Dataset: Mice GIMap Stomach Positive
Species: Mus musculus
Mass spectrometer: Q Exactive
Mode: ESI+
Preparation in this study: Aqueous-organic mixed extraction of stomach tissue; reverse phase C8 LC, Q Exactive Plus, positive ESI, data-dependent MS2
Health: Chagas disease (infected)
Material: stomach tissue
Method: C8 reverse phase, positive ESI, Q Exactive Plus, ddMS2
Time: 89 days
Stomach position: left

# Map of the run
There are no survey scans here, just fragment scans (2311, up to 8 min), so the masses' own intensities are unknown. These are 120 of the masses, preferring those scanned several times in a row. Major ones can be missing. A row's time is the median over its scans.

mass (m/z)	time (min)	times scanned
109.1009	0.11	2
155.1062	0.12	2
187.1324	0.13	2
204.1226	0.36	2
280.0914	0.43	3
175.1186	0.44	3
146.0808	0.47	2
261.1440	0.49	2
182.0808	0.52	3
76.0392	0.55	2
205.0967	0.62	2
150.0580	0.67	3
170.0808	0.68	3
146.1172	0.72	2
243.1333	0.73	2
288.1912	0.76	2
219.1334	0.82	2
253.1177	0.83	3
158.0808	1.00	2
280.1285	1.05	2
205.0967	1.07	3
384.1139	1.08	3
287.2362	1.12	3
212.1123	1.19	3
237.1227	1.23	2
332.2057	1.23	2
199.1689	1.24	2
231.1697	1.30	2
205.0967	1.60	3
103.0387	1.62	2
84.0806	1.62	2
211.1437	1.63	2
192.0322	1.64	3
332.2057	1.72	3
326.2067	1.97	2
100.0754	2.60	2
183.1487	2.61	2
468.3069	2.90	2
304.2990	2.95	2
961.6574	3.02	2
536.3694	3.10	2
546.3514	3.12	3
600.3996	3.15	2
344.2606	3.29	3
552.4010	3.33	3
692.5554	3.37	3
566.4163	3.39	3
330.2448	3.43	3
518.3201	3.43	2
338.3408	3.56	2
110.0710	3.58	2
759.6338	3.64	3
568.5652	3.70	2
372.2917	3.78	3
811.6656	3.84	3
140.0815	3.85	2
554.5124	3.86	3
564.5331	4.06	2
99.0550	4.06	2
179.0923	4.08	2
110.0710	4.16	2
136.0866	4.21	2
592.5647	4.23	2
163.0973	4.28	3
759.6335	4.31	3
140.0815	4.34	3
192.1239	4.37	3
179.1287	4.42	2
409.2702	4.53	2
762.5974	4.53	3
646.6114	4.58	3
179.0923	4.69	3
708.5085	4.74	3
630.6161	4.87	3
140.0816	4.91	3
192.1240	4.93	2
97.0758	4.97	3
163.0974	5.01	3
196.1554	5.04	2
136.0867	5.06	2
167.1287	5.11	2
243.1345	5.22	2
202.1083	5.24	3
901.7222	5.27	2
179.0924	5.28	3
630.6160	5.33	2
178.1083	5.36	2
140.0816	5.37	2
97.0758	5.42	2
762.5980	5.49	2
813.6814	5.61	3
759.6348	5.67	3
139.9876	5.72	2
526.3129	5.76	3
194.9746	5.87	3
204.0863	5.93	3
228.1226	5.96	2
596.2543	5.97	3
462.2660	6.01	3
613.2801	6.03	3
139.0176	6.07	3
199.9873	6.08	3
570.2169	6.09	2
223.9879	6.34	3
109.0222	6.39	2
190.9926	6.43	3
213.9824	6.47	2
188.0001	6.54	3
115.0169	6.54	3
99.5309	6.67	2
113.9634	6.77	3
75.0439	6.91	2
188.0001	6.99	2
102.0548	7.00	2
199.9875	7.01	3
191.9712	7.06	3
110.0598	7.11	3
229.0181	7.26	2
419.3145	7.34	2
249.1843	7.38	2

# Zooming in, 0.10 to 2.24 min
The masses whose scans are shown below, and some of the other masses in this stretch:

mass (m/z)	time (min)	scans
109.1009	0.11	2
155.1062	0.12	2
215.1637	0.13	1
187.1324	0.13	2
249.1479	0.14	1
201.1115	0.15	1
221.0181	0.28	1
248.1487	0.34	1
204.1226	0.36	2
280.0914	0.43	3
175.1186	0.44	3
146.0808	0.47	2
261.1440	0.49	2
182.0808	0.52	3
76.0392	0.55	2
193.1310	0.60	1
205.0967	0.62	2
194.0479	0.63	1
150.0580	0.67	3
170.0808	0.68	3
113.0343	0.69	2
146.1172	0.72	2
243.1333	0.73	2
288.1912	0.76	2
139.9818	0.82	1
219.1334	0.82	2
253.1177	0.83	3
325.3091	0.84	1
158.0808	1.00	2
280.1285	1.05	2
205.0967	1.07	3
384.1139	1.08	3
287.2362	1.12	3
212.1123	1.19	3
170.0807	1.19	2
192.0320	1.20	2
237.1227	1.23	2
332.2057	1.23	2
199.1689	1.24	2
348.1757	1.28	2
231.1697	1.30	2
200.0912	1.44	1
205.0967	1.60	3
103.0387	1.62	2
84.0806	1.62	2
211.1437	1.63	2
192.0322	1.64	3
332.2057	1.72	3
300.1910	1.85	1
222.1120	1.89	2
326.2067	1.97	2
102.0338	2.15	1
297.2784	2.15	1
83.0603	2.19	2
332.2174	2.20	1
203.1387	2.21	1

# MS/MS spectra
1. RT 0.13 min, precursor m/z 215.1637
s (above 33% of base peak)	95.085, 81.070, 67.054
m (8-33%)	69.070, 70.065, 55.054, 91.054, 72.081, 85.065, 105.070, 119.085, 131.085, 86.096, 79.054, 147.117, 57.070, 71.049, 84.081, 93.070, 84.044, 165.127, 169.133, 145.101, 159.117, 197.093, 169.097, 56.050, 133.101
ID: Fragments with one fitting formula: 95.085 C7H11+, 85.065 C5H9O+, 81.070 C6H9+, 71.049 C4H7O+, 69.070 C5H9+, 67.054 C5H7+, 57.070 C4H9+, 55.054 C4H7+.

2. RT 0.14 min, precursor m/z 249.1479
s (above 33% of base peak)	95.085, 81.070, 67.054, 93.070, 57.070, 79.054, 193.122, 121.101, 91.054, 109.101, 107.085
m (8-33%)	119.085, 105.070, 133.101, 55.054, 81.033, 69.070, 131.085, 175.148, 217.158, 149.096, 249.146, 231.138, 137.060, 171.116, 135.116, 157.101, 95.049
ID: The ion is C15H21O3+. (p = 1.00).
Peak formulas, by exact mass:
249.146: C15H21O3+ precursor
231.138: C15H19O2+ (H2O lost)
193.122: C12H17O2+ (C3H4O lost)
175.148: C13H19+ (C2H2O3 lost)
171.116: C13H15+ (C2H6O3 lost)
157.101: C12H13+ (C3H8O3 lost)
149.096: C10H13O+
137.060: C8H9O2+
135.116: C10H15+
133.101: C10H13+
131.085: C10H11+
121.101: C9H13+
119.085: C9H11+
109.101: C8H13+
107.085: C8H11+
105.070: C8H9+
95.085: C7H11+
95.049: C6H7O+
93.070: C7H9+
91.054: C7H7+
81.070: C6H9+
81.033: C5H5O+
79.054: C6H7+
69.070: C5H9+
67.054: C5H7+
57.070: C4H9+
55.054: C4H7+

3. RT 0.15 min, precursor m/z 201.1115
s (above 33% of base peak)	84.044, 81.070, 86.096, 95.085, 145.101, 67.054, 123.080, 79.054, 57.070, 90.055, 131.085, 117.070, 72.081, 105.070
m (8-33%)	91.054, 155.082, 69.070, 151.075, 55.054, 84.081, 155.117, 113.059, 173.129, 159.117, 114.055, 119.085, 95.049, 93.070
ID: Losses from the precursor: C5H8O4 to 69.070, C6H10O4 to 55.054. Fragments with one fitting formula: 155.082 C7H11N2O2+, 123.080 C8H11O+, 113.059 C6H9O2+, 95.085 C7H11+, 95.049 C6H7O+, 93.070 C7H9+, 84.081 C5H10N+, 81.070 C6H9+, 79.054 C6H7+, 72.081 C4H10N+, 69.070 C5H9+, 67.054 C5H7+, 57.070 C4H9+, 55.054 C4H7+. Often a marker: 84.081 (lysine or pipecolate immonium); isomers are possible.

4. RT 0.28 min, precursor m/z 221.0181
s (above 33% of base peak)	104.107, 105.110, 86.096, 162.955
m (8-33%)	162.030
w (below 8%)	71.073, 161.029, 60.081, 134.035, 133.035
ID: No confident match or formula.

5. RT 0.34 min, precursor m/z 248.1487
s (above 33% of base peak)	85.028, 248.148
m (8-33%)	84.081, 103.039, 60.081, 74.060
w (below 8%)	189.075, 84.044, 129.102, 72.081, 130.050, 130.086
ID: [M+H]+ of CAR 4:0;O, C11H21NO5 (rule-based lipid annotation). Only the carbons, unsaturation and extra oxygens of the chain are known.
Peak formulas, by exact mass:
248.148: C11H22NO5+ precursor
189.075: C8H13O5+ (C3H9N lost)
103.039: C4H7O3+
85.028: C4H5O2+
84.081: C5H10N+
84.044: C4H6NO+
74.060: C3H8NO+
60.081: C3H10N+

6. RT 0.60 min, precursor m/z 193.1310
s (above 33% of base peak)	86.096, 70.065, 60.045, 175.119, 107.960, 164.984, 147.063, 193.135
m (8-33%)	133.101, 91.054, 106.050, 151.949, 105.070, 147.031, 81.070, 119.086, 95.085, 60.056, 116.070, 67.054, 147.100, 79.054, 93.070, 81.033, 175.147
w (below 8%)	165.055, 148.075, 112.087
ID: The ion is C11H17N2O+. (p = 0.92).
Peak formulas, by exact mass:
193.135: C11H17N2O+ precursor
148.075: C9H10NO+ (C2H7N lost)
133.101: C10H13+ (CH4N2O lost)
119.086: C9H11+ (C2H6N2O lost)
105.070: C8H9+ (C3H8N2O lost)
95.085: C7H11+ (C4H6N2O lost)
93.070: C7H9+
91.054: C7H7+
86.096: C5H12N+
81.070: C6H9+
81.033: C5H5O+
79.054: C6H7+
70.065: C4H8N+
67.054: C5H7+
60.045: C2H6NO+

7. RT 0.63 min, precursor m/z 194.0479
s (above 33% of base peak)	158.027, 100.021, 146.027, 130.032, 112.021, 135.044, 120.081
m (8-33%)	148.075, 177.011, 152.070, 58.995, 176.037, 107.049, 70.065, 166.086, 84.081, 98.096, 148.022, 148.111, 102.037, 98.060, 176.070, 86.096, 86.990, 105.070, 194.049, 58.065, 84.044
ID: Likely formula C6H11NO4S ([M+H]+, ion C6H12NO4S+). (p = 0.90). Class: Carboxylic acids and derivatives.
Peak formulas, by exact mass:
194.049: C6H12NO4S+ precursor
176.037: C6H10NO3S+ (H2O lost)
158.027: C6H8NO2S+ (2 H2O lost)
146.027: C5H8NO2S+ (CH4O2 lost)
130.032: C5H8NOS+ (CH2O2 + H2O lost)
112.021: C5H6NS+
102.037: C4H8NS+ (C2H4O4 lost)
100.021: C4H6NS+ (C2H6O4 lost)
98.096: C6H12N+ (O4S lost)
98.060: C5H8NO+ (CH4O3S lost)
86.990: C3H3OS+
86.096: C5H12N+
84.081: C5H10N+
84.044: C4H6NO+
70.065: C4H8N+
58.995: C2H3S+
58.065: C3H8N+
Structure candidates for C6H11NO4S [M+H]+, most likely first:
2-(1,2-dihydroxyethyl)-1,3-thiazolidine-4-carboxylic acid, O=C(O)C1CSC(C(O)CO)N1 0.15
something else 0.85

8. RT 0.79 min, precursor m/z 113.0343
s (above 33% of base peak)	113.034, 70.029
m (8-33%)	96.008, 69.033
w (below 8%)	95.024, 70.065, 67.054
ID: [M+H]+ of C4H4N2O2; a weak lead is Uracil, O=c1cc[nH]c(=O)[nH]1 or something close to it. (p = 0.58). Class: Diazines.
Peak formulas, by exact mass:
113.034: C4H5N2O2+ precursor
96.008: C4H2NO2+ (NH3 lost)
95.024: C4H3N2O+ (H2O lost)
70.029: C3H4NO+ (HNCO lost)
Structure candidates for C4H4N2O2 [M+H]+, most likely first:
Uracil, O=c1cc[nH]c(=O)[nH]1 0.40
something else 0.60

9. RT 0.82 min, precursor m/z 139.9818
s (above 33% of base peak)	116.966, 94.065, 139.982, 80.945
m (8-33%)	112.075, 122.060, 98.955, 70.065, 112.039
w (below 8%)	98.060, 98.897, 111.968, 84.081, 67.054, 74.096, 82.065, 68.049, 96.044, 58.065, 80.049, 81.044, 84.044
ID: Likely inorganic or metal-containing ion. (p = 0.80)

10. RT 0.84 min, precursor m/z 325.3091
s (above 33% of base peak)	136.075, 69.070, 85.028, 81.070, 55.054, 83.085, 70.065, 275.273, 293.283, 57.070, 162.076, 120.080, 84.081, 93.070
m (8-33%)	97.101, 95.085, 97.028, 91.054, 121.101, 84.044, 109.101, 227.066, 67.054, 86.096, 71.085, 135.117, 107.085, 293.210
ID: Losses from the precursor: CH4O to 293.283. Fragments with one fitting formula: 121.101 C9H13+, 120.080 C8H10N+, 109.101 C8H13+, 107.085 C8H11+, 97.101 C7H13+, 97.028 C5H5O2+, 95.085 C7H11+, 93.070 C7H9+, 91.054 C7H7+, 86.096 C5H12N+, 85.028 C4H5O2+, 84.081 C5H10N+, 84.044 C4H6NO+, 83.085 C6H11+, 81.070 C6H9+, 71.085 C5H11+, 70.065 C4H8N+, 69.070 C5H9+, 67.054 C5H7+, 57.070 C4H9+, 55.054 C4H7+. Often a marker: 120.080 (phenylalanine immonium), 91.054 (benzyl or tropylium), 86.096 (leucine or isoleucine immonium); isomers are possible.

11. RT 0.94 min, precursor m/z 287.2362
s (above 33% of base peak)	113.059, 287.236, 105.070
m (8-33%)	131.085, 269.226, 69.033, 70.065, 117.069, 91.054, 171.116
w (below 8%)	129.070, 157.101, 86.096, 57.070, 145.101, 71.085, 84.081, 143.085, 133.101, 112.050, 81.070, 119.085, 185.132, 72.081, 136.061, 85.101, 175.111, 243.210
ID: Losses from the precursor: H2O to 269.226. Fragments with one fitting formula: 171.116 C13H15+, 157.101 C12H13+, 145.101 C11H13+, 143.085 C11H11+, 131.085 C10H11+, 129.070 C10H9+, 117.069 C9H9+, 105.070 C8H9+, 91.054 C7H7+, 86.096 C5H12N+, 84.081 C5H10N+, 71.085 C5H11+, 70.065 C4H8N+, 69.033 C4H5O+, 57.070 C4H9+.

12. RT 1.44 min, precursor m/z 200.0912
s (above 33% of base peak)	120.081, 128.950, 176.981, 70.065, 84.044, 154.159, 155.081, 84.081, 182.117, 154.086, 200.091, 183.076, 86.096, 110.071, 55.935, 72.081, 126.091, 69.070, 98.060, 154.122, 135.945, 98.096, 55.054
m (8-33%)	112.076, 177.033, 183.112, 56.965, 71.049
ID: The ion is C9H14NO4+. (p = 0.97).
Peak formulas, by exact mass:
200.091: C9H14NO4+ precursor
154.086: C8H12NO2+ (CH2O2 lost)
126.091: C7H12NO+ (C2H2O3 lost)
120.081: C8H10N+ (CH4O4 lost)
112.076: C6H10NO+ (C3H4O3 lost)
98.096: C6H12N+
98.060: C5H8NO+
86.096: C5H12N+
84.081: C5H10N+
84.044: C4H6NO+
72.081: C4H10N+
71.049: C4H7O+
70.065: C4H8N+
69.070: C5H9+
55.054: C4H7+

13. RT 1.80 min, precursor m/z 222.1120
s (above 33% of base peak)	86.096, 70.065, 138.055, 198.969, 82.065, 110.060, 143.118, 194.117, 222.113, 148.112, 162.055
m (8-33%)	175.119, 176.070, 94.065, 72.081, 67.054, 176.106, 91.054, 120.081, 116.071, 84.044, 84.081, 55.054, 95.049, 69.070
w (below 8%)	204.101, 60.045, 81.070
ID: The ion is C12H16NO3+. (p = 0.99).
Peak formulas, by exact mass:
222.113: C12H16NO3+ precursor
204.101: C12H14NO2+ (H2O lost)
194.117: C11H16NO2+ (CO lost)
176.106: C11H14NO+ (CH2O2 lost)
176.070: C10H10NO2+ (C2H6O lost)
162.055: C9H8NO2+ (C3H8O lost)
148.112: C10H14N+ (C2H2O3 lost)
138.055: C7H8NO2+ (C5H8O lost)
120.081: C8H10N+
116.071: C5H10NO2+
110.060: C6H8NO+
95.049: C6H7O+
94.065: C6H8N+
91.054: C7H7+
86.096: C5H12N+
84.081: C5H10N+
84.044: C4H6NO+
82.065: C5H8N+
81.070: C6H9+
72.081: C4H10N+
70.065: C4H8N+
69.070: C5H9+
67.054: C5H7+
60.045: C2H6NO+
55.054: C4H7+
Structure candidates, most likely first:
CCC(C)C1C(=O)OCc2ccc(C=O)n21 as [M+H]+ 0.22
CC(C)CC1C(=O)OCc2ccc(C=O)n21 as [M+H]+ 0.06
1-(5-carboxypentyl)pyrraline, O=Cc1ccc(CO)n1CCCCCC(=O)O as [M+H-H2O]+ 0.05
something else 0.67

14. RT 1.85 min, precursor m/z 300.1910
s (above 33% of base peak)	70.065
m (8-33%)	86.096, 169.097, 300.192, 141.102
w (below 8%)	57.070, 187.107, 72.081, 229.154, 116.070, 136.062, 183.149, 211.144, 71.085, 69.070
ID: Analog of Pro-ile (CCC(C)C(NC(=O)C1CCCN1)C(=O)O); mass difference +71.0371, +C3H5NO. 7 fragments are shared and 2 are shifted. That gives C14H25N3O4 ([M+H]+). Treat the relationship as a lead only.
Peak formulas, by exact mass:
300.192: C14H26N3O4+ precursor
229.154: C11H21N2O3+ (C3H5NO lost)
187.107: C8H15N2O3+
183.149: C10H19N2O+
141.102: C7H13N2O+
116.070: C5H10NO2+
86.096: C5H12N+
72.081: C4H10N+
70.065: C4H8N+
69.070: C5H9+

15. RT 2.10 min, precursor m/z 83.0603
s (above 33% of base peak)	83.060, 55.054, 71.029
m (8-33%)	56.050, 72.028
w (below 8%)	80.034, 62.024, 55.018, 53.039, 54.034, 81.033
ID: Likely formula C4H6N2 ([M+H]+, ion C4H7N2+).

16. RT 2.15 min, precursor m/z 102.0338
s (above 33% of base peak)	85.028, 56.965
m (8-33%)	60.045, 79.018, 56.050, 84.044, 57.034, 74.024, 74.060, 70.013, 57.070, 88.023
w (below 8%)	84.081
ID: Unknown.

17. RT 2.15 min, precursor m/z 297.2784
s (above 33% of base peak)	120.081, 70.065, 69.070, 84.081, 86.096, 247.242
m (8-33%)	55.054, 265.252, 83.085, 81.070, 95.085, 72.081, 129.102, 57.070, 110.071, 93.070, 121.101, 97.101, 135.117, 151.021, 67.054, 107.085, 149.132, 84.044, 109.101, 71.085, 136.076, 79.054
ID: Losses from the precursor: CH4O to 265.252. Fragments with one fitting formula: 109.101 C8H13+, 97.101 C7H13+, 95.085 C7H11+, 93.070 C7H9+, 86.096 C5H12N+, 84.081 C5H10N+, 84.044 C4H6NO+, 83.085 C6H11+, 81.070 C6H9+, 79.054 C6H7+, 72.081 C4H10N+, 71.085 C5H11+, 70.065 C4H8N+, 69.070 C5H9+, 67.054 C5H7+, 57.070 C4H9+, 55.054 C4H7+. Often a marker: 86.096 (leucine or isoleucine immonium), 84.081 (lysine or pipecolate immonium), 70.065 (proline immonium); isomers are possible.

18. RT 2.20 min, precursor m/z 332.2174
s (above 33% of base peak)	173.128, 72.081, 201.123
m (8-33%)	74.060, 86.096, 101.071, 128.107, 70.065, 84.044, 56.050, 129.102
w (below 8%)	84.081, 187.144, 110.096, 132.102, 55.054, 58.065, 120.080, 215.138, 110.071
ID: Likely formula C15H29N3O5 ([M+H]+, ion C15H30N3O5+). (p = 0.97).
Peak formulas, by exact mass:
201.123: C9H17N2O3+
187.144: C9H19N2O2+
173.128: C8H17N2O2+
132.102: C6H14NO2+
129.102: C6H13N2O+
128.107: C7H14NO+
120.080: C8H10N+
110.096: C7H12N+
101.071: C4H9N2O+
86.096: C5H12N+
84.081: C5H10N+
84.044: C4H6NO+
74.060: C3H8NO+
72.081: C4H10N+
70.065: C4H8N+
58.065: C3H8N+
56.050: C3H6N+
55.054: C4H7+
Structure candidates for C15H29N3O5 [M+H]+, most likely first:
Thr-Val-Leu, CC(C)CC(NC(=O)C(NC(=O)C(N)C(C)O)C(C)C)C(=O)O 0.20
Thr-Val-Ile, CCC(C)C(NC(=O)C(NC(=O)C(N)C(C)O)C(C)C)C(=O)O 0.14
something else 0.66

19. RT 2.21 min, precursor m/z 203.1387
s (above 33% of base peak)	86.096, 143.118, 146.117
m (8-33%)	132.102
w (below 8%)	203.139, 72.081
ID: [M+H]+ of C9H18N2O3; a weak lead is methyl (2S)-2-[(2-aminoacetyl)amino]-4-methylpentanoate, COC(=O)C(CC(C)C)NC(=O)CN or something close to it. (p = 0.66). Class: Carboxylic acids and derivatives.
Peak formulas, by exact mass:
203.139: C9H19N2O3+ precursor
146.117: C7H16NO2+ (C2H3NO lost)
143.118: C7H15N2O+ (C2H4O2 lost)
132.102: C6H14NO2+ (C3H5NO lost)
86.096: C5H12N+

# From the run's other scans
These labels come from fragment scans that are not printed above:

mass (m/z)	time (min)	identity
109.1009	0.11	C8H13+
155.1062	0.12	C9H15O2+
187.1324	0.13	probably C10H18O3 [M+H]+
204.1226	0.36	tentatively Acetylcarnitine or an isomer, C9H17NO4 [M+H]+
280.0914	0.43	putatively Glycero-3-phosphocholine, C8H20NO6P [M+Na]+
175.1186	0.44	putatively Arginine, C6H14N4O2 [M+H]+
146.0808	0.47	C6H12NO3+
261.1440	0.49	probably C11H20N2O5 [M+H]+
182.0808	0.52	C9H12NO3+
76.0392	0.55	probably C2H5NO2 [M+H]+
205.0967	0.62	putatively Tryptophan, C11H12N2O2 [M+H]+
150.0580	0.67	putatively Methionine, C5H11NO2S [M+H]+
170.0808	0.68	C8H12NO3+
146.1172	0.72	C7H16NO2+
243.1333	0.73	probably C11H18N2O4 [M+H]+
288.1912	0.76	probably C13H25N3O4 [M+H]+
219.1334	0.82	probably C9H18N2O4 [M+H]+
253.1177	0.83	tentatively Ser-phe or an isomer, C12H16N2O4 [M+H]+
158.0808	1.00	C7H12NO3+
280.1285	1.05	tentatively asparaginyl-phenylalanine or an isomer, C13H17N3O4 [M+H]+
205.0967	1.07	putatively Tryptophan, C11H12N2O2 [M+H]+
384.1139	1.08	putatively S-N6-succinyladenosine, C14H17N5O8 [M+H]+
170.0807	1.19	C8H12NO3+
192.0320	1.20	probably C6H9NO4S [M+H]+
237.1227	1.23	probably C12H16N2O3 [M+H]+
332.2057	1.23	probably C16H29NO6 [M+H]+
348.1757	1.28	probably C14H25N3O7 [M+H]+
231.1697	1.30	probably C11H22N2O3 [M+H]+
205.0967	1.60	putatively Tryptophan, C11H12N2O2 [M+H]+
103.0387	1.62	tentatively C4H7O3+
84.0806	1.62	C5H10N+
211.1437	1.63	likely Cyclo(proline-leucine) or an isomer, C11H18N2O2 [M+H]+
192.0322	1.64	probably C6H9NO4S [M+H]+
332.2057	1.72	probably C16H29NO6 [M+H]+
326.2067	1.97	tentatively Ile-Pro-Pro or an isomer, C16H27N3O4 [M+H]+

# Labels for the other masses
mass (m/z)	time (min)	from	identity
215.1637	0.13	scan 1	not assigned
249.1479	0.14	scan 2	C15H21O3+
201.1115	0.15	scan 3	not assigned
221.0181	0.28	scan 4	not assigned
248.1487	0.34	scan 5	CAR 4:0;O, C11H21NO5 [M+H]+
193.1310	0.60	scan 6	C11H17N2O+
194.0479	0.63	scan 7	probably C6H11NO4S [M+H]+
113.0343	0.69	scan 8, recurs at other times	tentatively Uracil or an isomer, C4H4N2O2 [M+H]+ (perhaps background, or a peak's tail)
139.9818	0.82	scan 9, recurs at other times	probably an inorganic or metal-containing ion (perhaps background, or a peak's tail)
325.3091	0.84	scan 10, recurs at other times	not assigned (perhaps background, or a peak's tail)
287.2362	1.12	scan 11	not assigned
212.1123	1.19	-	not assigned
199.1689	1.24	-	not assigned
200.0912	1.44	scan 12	C9H14NO4+
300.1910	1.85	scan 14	probably C14H25N3O4 [M+H]+
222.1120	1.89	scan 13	C12H16NO3+
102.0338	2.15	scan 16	not assigned
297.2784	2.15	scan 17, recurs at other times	not assigned (perhaps background, or a peak's tail)
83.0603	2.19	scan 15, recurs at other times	probably C4H6N2 [M+H]+ (perhaps background, or a peak's tail)
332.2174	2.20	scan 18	probably C15H29N3O5 [M+H]+
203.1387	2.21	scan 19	tentatively methyl (2S)-2-[(2-aminoacetyl)amino]-4-methylpentanoate or an isomer, C9H18N2O3 [M+H]+